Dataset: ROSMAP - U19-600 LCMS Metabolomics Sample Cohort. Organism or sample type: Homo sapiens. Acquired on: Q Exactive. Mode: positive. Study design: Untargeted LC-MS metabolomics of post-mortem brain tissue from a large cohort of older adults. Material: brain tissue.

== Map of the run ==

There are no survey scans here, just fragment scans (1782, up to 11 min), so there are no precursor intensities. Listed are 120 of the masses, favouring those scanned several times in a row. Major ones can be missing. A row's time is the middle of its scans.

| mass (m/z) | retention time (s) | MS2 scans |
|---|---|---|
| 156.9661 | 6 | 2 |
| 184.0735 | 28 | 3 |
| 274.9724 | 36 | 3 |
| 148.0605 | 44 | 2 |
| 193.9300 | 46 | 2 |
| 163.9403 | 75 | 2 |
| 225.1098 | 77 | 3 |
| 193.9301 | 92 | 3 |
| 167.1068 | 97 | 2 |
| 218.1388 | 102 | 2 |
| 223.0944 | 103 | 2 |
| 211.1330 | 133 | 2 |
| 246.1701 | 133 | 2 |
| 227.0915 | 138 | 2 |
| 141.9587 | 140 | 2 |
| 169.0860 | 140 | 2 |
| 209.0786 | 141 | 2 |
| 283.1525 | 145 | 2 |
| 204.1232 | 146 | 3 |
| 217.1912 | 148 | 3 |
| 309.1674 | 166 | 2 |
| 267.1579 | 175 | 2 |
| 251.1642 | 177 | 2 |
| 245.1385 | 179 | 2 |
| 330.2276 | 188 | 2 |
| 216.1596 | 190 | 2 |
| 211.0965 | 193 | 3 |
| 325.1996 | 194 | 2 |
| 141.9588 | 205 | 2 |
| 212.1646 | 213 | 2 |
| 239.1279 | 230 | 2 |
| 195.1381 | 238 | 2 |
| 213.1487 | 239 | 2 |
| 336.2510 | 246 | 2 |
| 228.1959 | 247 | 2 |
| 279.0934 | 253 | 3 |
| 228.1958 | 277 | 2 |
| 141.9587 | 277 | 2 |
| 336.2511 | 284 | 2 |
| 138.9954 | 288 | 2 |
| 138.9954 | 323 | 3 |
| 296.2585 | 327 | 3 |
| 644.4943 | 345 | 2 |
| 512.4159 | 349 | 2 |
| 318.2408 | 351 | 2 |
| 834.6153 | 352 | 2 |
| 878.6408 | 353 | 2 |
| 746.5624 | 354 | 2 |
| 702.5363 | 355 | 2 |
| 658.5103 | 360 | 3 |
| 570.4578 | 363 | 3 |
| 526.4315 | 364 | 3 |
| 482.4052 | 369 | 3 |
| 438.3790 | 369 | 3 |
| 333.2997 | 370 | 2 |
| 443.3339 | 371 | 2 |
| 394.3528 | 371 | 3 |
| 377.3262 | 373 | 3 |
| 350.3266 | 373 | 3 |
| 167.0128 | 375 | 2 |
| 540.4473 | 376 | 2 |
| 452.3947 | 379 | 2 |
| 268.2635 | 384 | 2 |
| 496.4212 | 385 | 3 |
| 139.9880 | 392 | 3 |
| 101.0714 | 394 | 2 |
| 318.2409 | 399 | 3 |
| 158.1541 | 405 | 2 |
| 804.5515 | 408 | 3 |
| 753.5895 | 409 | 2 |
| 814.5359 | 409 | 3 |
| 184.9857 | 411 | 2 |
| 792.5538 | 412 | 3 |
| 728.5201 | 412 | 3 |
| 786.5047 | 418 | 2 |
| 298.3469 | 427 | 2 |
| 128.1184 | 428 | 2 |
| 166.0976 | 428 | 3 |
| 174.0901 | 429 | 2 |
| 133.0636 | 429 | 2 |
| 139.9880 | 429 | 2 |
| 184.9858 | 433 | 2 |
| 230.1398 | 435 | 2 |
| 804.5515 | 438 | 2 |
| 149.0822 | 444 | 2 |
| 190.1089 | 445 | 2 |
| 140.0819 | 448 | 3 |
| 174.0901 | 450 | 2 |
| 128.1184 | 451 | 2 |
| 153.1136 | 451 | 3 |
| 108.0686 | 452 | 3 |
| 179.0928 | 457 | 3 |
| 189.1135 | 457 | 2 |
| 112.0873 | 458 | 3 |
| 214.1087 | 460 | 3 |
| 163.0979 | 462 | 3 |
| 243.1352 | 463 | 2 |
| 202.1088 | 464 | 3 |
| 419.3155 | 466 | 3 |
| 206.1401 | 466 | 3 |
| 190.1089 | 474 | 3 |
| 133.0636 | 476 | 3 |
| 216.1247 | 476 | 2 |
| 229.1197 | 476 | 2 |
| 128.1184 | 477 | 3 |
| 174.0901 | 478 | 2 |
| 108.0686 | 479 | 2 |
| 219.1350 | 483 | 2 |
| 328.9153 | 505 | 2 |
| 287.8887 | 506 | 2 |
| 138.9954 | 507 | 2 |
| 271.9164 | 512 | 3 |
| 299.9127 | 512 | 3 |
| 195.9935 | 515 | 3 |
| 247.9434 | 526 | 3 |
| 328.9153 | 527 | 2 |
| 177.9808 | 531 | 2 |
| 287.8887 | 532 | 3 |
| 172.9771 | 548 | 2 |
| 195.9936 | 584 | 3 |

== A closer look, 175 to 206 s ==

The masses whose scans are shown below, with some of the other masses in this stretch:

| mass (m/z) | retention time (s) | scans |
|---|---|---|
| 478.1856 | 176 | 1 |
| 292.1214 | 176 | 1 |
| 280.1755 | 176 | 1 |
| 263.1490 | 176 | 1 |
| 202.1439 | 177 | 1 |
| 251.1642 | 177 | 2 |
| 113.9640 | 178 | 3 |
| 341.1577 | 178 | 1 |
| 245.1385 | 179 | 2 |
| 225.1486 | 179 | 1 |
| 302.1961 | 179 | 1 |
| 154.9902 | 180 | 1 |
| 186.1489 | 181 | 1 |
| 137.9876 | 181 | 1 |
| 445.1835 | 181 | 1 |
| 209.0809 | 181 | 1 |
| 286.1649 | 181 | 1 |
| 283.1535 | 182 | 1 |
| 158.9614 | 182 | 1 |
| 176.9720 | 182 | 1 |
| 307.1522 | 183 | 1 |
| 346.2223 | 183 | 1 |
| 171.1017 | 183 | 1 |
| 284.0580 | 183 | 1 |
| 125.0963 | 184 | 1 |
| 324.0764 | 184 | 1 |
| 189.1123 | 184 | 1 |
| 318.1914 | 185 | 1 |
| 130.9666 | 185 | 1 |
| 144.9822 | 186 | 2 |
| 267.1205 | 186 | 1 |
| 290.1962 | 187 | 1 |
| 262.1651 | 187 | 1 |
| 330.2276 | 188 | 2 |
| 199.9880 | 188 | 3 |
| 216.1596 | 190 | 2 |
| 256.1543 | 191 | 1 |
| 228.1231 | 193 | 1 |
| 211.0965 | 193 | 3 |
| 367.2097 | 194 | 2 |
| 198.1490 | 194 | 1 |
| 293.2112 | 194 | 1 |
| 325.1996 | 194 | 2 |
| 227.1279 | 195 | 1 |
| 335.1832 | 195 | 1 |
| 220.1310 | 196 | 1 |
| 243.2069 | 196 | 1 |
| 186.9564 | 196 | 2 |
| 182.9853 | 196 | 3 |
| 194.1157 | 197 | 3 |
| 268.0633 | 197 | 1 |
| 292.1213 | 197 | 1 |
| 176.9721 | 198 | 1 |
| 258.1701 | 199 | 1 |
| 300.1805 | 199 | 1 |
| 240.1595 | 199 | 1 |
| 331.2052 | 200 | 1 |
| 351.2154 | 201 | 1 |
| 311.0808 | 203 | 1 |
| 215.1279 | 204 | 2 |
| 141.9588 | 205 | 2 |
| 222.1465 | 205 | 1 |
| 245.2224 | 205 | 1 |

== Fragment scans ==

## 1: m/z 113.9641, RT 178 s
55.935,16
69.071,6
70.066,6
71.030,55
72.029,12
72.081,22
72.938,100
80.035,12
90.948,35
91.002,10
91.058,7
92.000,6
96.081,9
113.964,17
Reads as iron adduct ion (FeC2H4NO+).

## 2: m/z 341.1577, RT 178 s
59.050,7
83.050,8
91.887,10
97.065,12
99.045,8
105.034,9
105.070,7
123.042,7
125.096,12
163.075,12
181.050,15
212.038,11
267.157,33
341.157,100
C15H26NaO7+; most likely C15H26O7 as [M+Na]+. No structure assigned. Another ion of the same compound would help confirm this.
Assigned peaks: 59.050: C3H7O+; 83.050: C5H7O+; 97.065: C6H9O+; 99.045: C5H7O2+; 105.034: C7H5O+; 105.070: C8H9+; 123.042: C5H8NaO2+; 125.096: C8H13O+; 163.075: C10H11O2+; 181.050: C9H9O4+; 267.157: C13H24NaO4+; 341.157: C15H26NaO7+ precursor

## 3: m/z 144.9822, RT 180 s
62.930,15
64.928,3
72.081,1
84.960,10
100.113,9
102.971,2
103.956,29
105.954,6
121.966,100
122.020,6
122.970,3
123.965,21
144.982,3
Likely inorganic or metal-containing ion.

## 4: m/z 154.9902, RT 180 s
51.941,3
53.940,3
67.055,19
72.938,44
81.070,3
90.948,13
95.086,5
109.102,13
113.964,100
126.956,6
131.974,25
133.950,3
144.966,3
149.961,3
Reads as iron adduct ion (FeC4H7N2O+).

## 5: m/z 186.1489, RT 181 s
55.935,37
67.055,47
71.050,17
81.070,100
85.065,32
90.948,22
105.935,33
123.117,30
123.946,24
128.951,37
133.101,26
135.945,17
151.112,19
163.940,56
C10H20NO2+; most likely C10H16O2 as [M+NH4]+. No structure assigned.
Assigned peaks: 67.055: C5H7+; 71.050: C4H7O+; 81.070: C6H9+; 85.065: C5H9O+; 123.117: C9H15+; 133.101: C10H13+; 151.112: C10H15O+

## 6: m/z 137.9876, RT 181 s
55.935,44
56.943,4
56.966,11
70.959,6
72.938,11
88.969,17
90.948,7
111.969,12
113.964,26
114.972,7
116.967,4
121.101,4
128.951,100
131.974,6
Likely inorganic or metal-containing ion.

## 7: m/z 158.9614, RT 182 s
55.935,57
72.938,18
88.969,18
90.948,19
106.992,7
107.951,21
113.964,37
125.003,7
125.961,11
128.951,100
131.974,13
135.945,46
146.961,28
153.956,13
Likely salt cluster ion.

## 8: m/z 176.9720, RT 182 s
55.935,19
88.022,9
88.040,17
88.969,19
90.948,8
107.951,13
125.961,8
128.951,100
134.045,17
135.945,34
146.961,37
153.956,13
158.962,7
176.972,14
Likely inorganic or metal-containing ion.

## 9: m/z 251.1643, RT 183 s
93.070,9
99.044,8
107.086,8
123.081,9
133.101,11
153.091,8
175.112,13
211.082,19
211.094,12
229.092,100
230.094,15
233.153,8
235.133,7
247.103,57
C15H23O3+; most likely C15H22O3 as [M+H]+. No structure assigned. Much of the strong signal is not assigned to this ion.

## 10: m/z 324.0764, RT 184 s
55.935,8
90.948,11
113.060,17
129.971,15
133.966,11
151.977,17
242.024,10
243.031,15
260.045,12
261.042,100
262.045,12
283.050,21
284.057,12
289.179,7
Fragments with one fitting formula: 113.060 C6H9O2+. No formula scored well. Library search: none.

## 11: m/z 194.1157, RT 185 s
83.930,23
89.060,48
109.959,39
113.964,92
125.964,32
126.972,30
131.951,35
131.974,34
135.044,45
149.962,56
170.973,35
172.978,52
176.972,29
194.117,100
Likely inorganic or metal-containing ion. This scan alone may not settle the call.

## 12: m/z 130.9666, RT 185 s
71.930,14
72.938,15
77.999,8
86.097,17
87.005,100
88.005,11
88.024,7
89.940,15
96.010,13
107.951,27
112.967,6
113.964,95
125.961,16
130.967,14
Reads as iron adduct ion (FeC2H5NO2+).

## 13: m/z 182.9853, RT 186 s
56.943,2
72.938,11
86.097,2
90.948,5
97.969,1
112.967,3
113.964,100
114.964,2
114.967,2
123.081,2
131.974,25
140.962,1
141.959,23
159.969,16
Likely inorganic or metal-containing ion.

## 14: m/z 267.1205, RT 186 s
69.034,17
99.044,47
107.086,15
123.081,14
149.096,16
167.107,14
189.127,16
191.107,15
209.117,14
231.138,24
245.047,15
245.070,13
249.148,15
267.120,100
Ion formula probably C12H20NaO5+.
Assigned peaks: 69.034: C4H5O+; 99.044: C5H7O2+; 107.086: C8H11+; 123.081: C8H11O+; 149.096: C10H13O+; 167.107: C10H15O2+; 191.107: C12H15O2+; 209.117: C12H17O3+; 267.120: C12H20NaO5+ precursor

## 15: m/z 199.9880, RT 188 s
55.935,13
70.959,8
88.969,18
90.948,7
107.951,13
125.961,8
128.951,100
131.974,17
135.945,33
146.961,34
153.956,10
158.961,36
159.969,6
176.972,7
Likely inorganic or metal-containing ion.

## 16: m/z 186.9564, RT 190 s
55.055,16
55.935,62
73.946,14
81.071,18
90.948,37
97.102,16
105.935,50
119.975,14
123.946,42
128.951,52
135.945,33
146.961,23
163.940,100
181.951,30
Likely inorganic or metal-containing ion.

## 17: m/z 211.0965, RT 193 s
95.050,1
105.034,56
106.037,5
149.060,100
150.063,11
Likely 2-(2-Hydroxyethoxy)ethyl benzoate, O=C(OCCOCCO)c1ccccc1 (C11H14O4, [M+H]+). Class: Benzene and substituted derivatives.
Assigned peaks: 105.034: C7H5O+ benzoyl; 149.060: C9H9O2+
Chance of each structure for C11H14O4 [M+H]+: 0.76 2-(2-Hydroxyethoxy)ethyl benzoate, O=C(OCCOCCO)c1ccccc1; 0.24 something else

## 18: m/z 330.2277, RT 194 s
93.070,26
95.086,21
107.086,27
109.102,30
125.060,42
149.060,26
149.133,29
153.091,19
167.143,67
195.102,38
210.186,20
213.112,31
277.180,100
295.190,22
C17H32NO5+; most likely C17H28O5 as [M+NH4]+. No structure assigned.
Assigned peaks: 93.070: C7H9+; 95.086: C7H11+; 107.086: C8H11+; 109.102: C8H13+; 125.060: C7H9O2+; 149.060: C9H9O2+; 149.133: C11H17+; 153.091: C9H13O2+; 167.143: C11H19O+; 210.186: C13H24NO+; 213.112: C11H17O4+; 277.180: C17H25O3+; 295.190: C17H27O4+

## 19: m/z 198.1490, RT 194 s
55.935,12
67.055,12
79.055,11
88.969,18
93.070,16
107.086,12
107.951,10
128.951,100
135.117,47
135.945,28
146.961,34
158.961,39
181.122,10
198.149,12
Ion formula probably C11H20NO2+. Much of the strong signal is not assigned to this ion.

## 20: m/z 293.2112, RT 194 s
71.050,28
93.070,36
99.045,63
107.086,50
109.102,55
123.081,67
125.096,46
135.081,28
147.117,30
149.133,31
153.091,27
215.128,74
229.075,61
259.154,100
The ion is C18H29O3+.
Assigned peaks: 71.050: C4H7O+; 93.070: C7H9+; 99.045: C5H7O2+; 107.086: C8H11+; 109.102: C8H13+; 123.081: C8H11O+; 125.096: C8H13O+; 135.081: C9H11O+; 147.117: C11H15+; 149.133: C11H17+; 153.091: C9H13O2+

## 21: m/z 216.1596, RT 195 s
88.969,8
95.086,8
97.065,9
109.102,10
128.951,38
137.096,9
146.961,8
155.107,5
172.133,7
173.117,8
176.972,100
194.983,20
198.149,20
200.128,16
The ion is C11H22NO3+. This scan alone may not settle the call. Much of the strong signal is not assigned to this ion.

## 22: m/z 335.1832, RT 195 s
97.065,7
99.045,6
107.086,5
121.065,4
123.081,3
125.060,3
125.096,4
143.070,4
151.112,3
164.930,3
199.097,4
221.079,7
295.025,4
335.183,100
C17H28NaO5+; most likely C17H28O5 as [M+Na]+. No structure assigned. Another ion of the same compound would help confirm this.
Assigned peaks: 97.065: C6H9O+; 99.045: C5H7O2+; 107.086: C8H11+; 121.065: C8H9O+; 123.081: C8H11O+; 125.060: C7H9O2+; 125.096: C8H13O+; 143.070: C7H11O3+; 151.112: C10H15O+; 199.097: C10H15O4+; 221.079: C10H14NaO4+; 335.183: C17H28NaO5+ precursor

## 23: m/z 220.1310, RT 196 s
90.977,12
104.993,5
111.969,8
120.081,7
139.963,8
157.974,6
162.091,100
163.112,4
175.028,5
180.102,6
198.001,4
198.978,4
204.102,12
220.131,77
Likely inorganic or metal-containing ion. This scan alone may not settle the call.

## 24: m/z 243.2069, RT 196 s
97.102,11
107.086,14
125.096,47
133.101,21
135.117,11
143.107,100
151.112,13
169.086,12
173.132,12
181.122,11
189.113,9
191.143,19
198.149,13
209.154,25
Ion formula probably C13H27N2O2+. This spectrum alone may not be enough to confirm it.
Assigned peaks: 97.102: C7H13+; 107.086: C8H11+; 125.096: C8H13O+; 133.101: C10H13+; 135.117: C10H15+; 143.107: C8H15O2+; 151.112: C10H15O+; 198.149: C11H20NO2+
Chance of each structure for C13H26N2O2 [M+H]+: 0.15 N-[4-(butanoylamino)butyl]-3-methylbutanamide, CCCC(=O)NCCCCNC(=O)CC(C)C; 0.03 CCCCC(=O)NCCCCNC(=O)CCC (in silico); 0.82 something else

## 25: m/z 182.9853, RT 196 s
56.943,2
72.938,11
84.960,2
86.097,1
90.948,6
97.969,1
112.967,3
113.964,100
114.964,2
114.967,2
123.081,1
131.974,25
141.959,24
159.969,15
Likely inorganic or metal-containing ion.

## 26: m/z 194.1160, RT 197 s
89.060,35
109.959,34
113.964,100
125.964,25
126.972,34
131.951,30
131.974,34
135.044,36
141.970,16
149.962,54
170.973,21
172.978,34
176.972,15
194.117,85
Likely inorganic or metal-containing ion. This scan alone may not settle the call.

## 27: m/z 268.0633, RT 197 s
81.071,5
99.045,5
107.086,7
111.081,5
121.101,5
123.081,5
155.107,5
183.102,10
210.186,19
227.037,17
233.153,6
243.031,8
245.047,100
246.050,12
Fragments with one fitting formula: 123.081 C8H11O+, 111.081 C7H11O+, 107.086 C8H11+, 99.045 C5H7O2+, 81.071 C6H9+. No formula scored well. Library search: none.

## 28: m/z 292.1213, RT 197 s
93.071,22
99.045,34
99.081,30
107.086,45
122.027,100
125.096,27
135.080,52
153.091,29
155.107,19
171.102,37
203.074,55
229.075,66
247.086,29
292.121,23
C12H22NO5S+; most likely C12H21NO5S as [M+H]+. No structure assigned.
Assigned peaks: 93.071: C7H9+; 99.045: C5H7O2+; 99.081: C6H11O+; 107.086: C8H11+; 122.027: C3H8NO2S+; 125.096: C8H13O+; 135.080: C9H11O+; 153.091: C9H13O2+; 155.107: C9H15O2+; 171.102: C9H15O3+; 203.074: C9H15O3S+; 292.121: C12H22NO5S+ precursor

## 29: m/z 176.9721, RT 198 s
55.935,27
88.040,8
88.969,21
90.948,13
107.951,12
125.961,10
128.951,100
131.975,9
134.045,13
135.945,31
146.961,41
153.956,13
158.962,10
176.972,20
Likely inorganic or metal-containing ion.

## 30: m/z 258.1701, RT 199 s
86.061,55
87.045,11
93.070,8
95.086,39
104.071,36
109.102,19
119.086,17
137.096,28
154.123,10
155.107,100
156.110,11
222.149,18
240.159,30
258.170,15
C13H24NO4+; most likely C13H23NO4 as [M+H]+. No structure assigned.
Assigned peaks: 86.061: C4H8NO+; 87.045: C4H7O2+; 93.070: C7H9+; 95.086: C7H11+; 104.071: C4H10NO2+; 109.102: C8H13+; 119.086: C9H11+; 137.096: C9H13O+; 154.123: C9H16NO+; 155.107: C9H15O2+; 222.149: C13H20NO2+; 240.159: C13H22NO3+; 258.170: C13H24NO4+ precursor

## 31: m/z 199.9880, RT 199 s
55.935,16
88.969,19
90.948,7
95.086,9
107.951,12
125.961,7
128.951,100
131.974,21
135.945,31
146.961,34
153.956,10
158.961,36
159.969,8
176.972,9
Likely inorganic or metal-containing ion.

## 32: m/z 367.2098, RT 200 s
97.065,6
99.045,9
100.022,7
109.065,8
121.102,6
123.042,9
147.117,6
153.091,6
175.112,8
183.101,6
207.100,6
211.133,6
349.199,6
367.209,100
Ion formula probably C18H32NaO6+. This scan alone may not settle the call.
Assigned peaks: 97.065: C6H9O+; 99.045: C5H7O2+; 109.065: C7H9O+; 121.102: C9H13+; 123.042: C5H8NaO2+; 147.117: C11H15+; 153.091: C9H13O2+; 175.112: C12H15O+; 207.100: C10H16NaO3+; 211.133: C12H19O3+; 367.209: C18H32NaO6+ precursor

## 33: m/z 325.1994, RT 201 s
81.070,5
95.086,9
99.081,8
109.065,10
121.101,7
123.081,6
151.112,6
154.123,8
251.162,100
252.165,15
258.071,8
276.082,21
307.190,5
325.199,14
Fragments with one fitting formula: 123.081 C8H11O+, 121.101 C9H13+, 109.065 C7H9O+, 99.081 C6H11O+, 95.086 C7H11+, 81.070 C6H9+. No formula scored well. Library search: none.

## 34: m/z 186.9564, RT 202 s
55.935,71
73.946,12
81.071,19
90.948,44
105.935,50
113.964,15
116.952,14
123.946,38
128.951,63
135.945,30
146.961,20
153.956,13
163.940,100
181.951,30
Likely inorganic or metal-containing ion.

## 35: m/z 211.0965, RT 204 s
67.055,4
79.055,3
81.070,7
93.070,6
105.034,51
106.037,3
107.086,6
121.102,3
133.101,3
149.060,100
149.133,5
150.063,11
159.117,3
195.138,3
Likely 2-(2-Hydroxyethoxy)ethyl benzoate, O=C(OCCOCCO)c1ccccc1 (C11H14O4, [M+H]+). Class: Benzene and substituted derivatives.
Assigned peaks: 81.070: C6H9+; 93.070: C7H9+; 105.034: C7H5O+ benzoyl; 107.086: C8H11+; 149.060: C9H9O2+
Chance of each structure for C11H14O4 [M+H]+: 0.73 2-(2-Hydroxyethoxy)ethyl benzoate, O=C(OCCOCCO)c1ccccc1; 0.27 something else

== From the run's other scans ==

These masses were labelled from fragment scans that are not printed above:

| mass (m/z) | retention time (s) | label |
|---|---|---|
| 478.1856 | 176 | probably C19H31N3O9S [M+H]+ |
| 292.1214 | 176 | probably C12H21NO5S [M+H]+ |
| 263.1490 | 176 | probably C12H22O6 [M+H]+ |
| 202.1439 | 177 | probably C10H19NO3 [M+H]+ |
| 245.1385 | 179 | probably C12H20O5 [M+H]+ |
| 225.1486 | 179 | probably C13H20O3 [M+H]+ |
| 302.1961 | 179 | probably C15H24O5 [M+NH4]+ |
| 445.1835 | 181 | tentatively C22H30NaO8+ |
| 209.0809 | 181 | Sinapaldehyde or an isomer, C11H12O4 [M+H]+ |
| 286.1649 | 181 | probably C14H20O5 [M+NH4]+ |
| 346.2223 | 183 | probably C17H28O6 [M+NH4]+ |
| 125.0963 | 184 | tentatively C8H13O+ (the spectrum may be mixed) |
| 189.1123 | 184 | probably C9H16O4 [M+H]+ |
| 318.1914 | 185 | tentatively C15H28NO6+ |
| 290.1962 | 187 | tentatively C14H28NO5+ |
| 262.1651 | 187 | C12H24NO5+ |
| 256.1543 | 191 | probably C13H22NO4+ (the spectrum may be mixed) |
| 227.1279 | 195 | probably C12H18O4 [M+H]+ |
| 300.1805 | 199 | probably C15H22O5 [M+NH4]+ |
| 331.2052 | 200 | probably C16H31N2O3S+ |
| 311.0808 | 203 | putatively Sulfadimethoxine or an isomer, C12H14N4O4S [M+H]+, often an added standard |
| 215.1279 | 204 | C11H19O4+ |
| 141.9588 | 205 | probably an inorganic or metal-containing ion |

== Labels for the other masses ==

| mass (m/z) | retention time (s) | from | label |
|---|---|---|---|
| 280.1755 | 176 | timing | probably [M+NH4]+ of the molecule that gives 263.1490 (C12H22O6) |
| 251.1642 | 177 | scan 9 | probably C15H22O3 [M+H]+ (the spectrum may be mixed) |
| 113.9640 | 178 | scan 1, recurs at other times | probably an iron adduct ion (perhaps background, or a peak's tail) |
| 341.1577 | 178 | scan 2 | probably C15H26O7 [M+Na]+ |
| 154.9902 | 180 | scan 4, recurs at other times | probably an iron adduct ion (perhaps background, or a peak's tail) |
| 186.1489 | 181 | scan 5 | probably C10H16O2 [M+NH4]+ |
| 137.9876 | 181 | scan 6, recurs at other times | probably an inorganic or metal-containing ion (perhaps background, or a peak's tail) |
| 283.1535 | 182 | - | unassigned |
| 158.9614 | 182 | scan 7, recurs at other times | probably a salt cluster ion (perhaps background, or a peak's tail) |
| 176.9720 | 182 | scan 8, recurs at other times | probably an inorganic or metal-containing ion (perhaps background, or a peak's tail) |
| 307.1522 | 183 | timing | probably [M+Na]+ of the molecule that gives 302.1961 (C15H24O5) |
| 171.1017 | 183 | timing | probably [M+H-H2O]+ of the molecule that gives 189.1123 (C9H16O4) |
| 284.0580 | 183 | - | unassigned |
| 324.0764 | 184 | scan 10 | unassigned |
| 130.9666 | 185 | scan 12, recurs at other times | probably an iron adduct ion (perhaps background, or a peak's tail) |
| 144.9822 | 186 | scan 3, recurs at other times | probably an inorganic or metal-containing ion (perhaps background, or a peak's tail) |
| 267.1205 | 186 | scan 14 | tentatively C12H20NaO5+ |
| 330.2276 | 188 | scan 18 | probably C17H28O5 [M+NH4]+ |
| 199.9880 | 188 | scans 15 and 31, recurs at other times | probably an inorganic or metal-containing ion (perhaps background, or a peak's tail) |
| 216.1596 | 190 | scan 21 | probably C11H22NO3+ (the spectrum may be mixed) |
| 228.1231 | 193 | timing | probably [M+NH4]+ of the molecule that gives 211.0965 (likely 2-(2-Hydroxyethoxy)ethyl benzoate), usually a lab contaminant |
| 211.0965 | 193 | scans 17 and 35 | likely 2-(2-Hydroxyethoxy)ethyl benzoate, C11H14O4 [M+H]+, usually a lab contaminant |
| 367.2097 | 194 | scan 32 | tentatively C18H32NaO6+ |
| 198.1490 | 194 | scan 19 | tentatively C11H20NO2+ (the spectrum may be mixed) |
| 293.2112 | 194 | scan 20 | C18H29O3+ |
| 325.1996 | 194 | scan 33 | unassigned |
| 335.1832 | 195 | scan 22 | probably C17H28O5 [M+Na]+ |
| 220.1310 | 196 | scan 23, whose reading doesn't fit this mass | unassigned |
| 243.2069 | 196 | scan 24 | tentatively C13H27N2O2+ |
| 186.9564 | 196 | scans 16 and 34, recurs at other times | probably an inorganic or metal-containing ion (perhaps background, or a peak's tail) |
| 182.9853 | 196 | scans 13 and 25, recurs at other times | probably an inorganic or metal-containing ion (perhaps background, or a peak's tail) |
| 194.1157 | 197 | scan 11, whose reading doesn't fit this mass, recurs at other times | unassigned (perhaps background, or a peak's tail) |
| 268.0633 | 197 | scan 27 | unassigned |
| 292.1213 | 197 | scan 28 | probably C12H21NO5S [M+H]+ |
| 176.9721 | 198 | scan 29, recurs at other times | probably an inorganic or metal-containing ion (perhaps background, or a peak's tail) |
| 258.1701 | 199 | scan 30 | probably C13H23NO4 [M+H]+ |
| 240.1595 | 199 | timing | probably [M+H-H2O]+ of the molecule that gives 258.1701 (C13H23NO4) |
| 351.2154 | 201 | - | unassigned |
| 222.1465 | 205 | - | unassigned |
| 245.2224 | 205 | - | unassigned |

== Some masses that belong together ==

- At 176 s, 2 masses probably come from one molecule, C12H22O6: 263.1490 [M+H]+ and 280.1755 [M+NH4]+.
- At 179 s, 2 masses probably come from one molecule, C15H24O5: 302.1961 [M+NH4]+ and 307.1522 [M+Na]+.
- At 184 s, 2 masses probably come from one molecule, C9H16O4: 189.1123 [M+H]+ and 171.1017 [M+H-H2O]+.
- At 193 s, 2 masses probably come from one molecule, likely 2-(2-Hydroxyethoxy)ethyl benzoate (C11H14O4), usually a lab contaminant: 211.0965 [M+H]+ and 228.1231 [M+NH4]+.
- At 199 s, 2 masses probably come from one molecule, C13H23NO4: 258.1701 [M+H]+ and 240.1595 [M+H-H2O]+.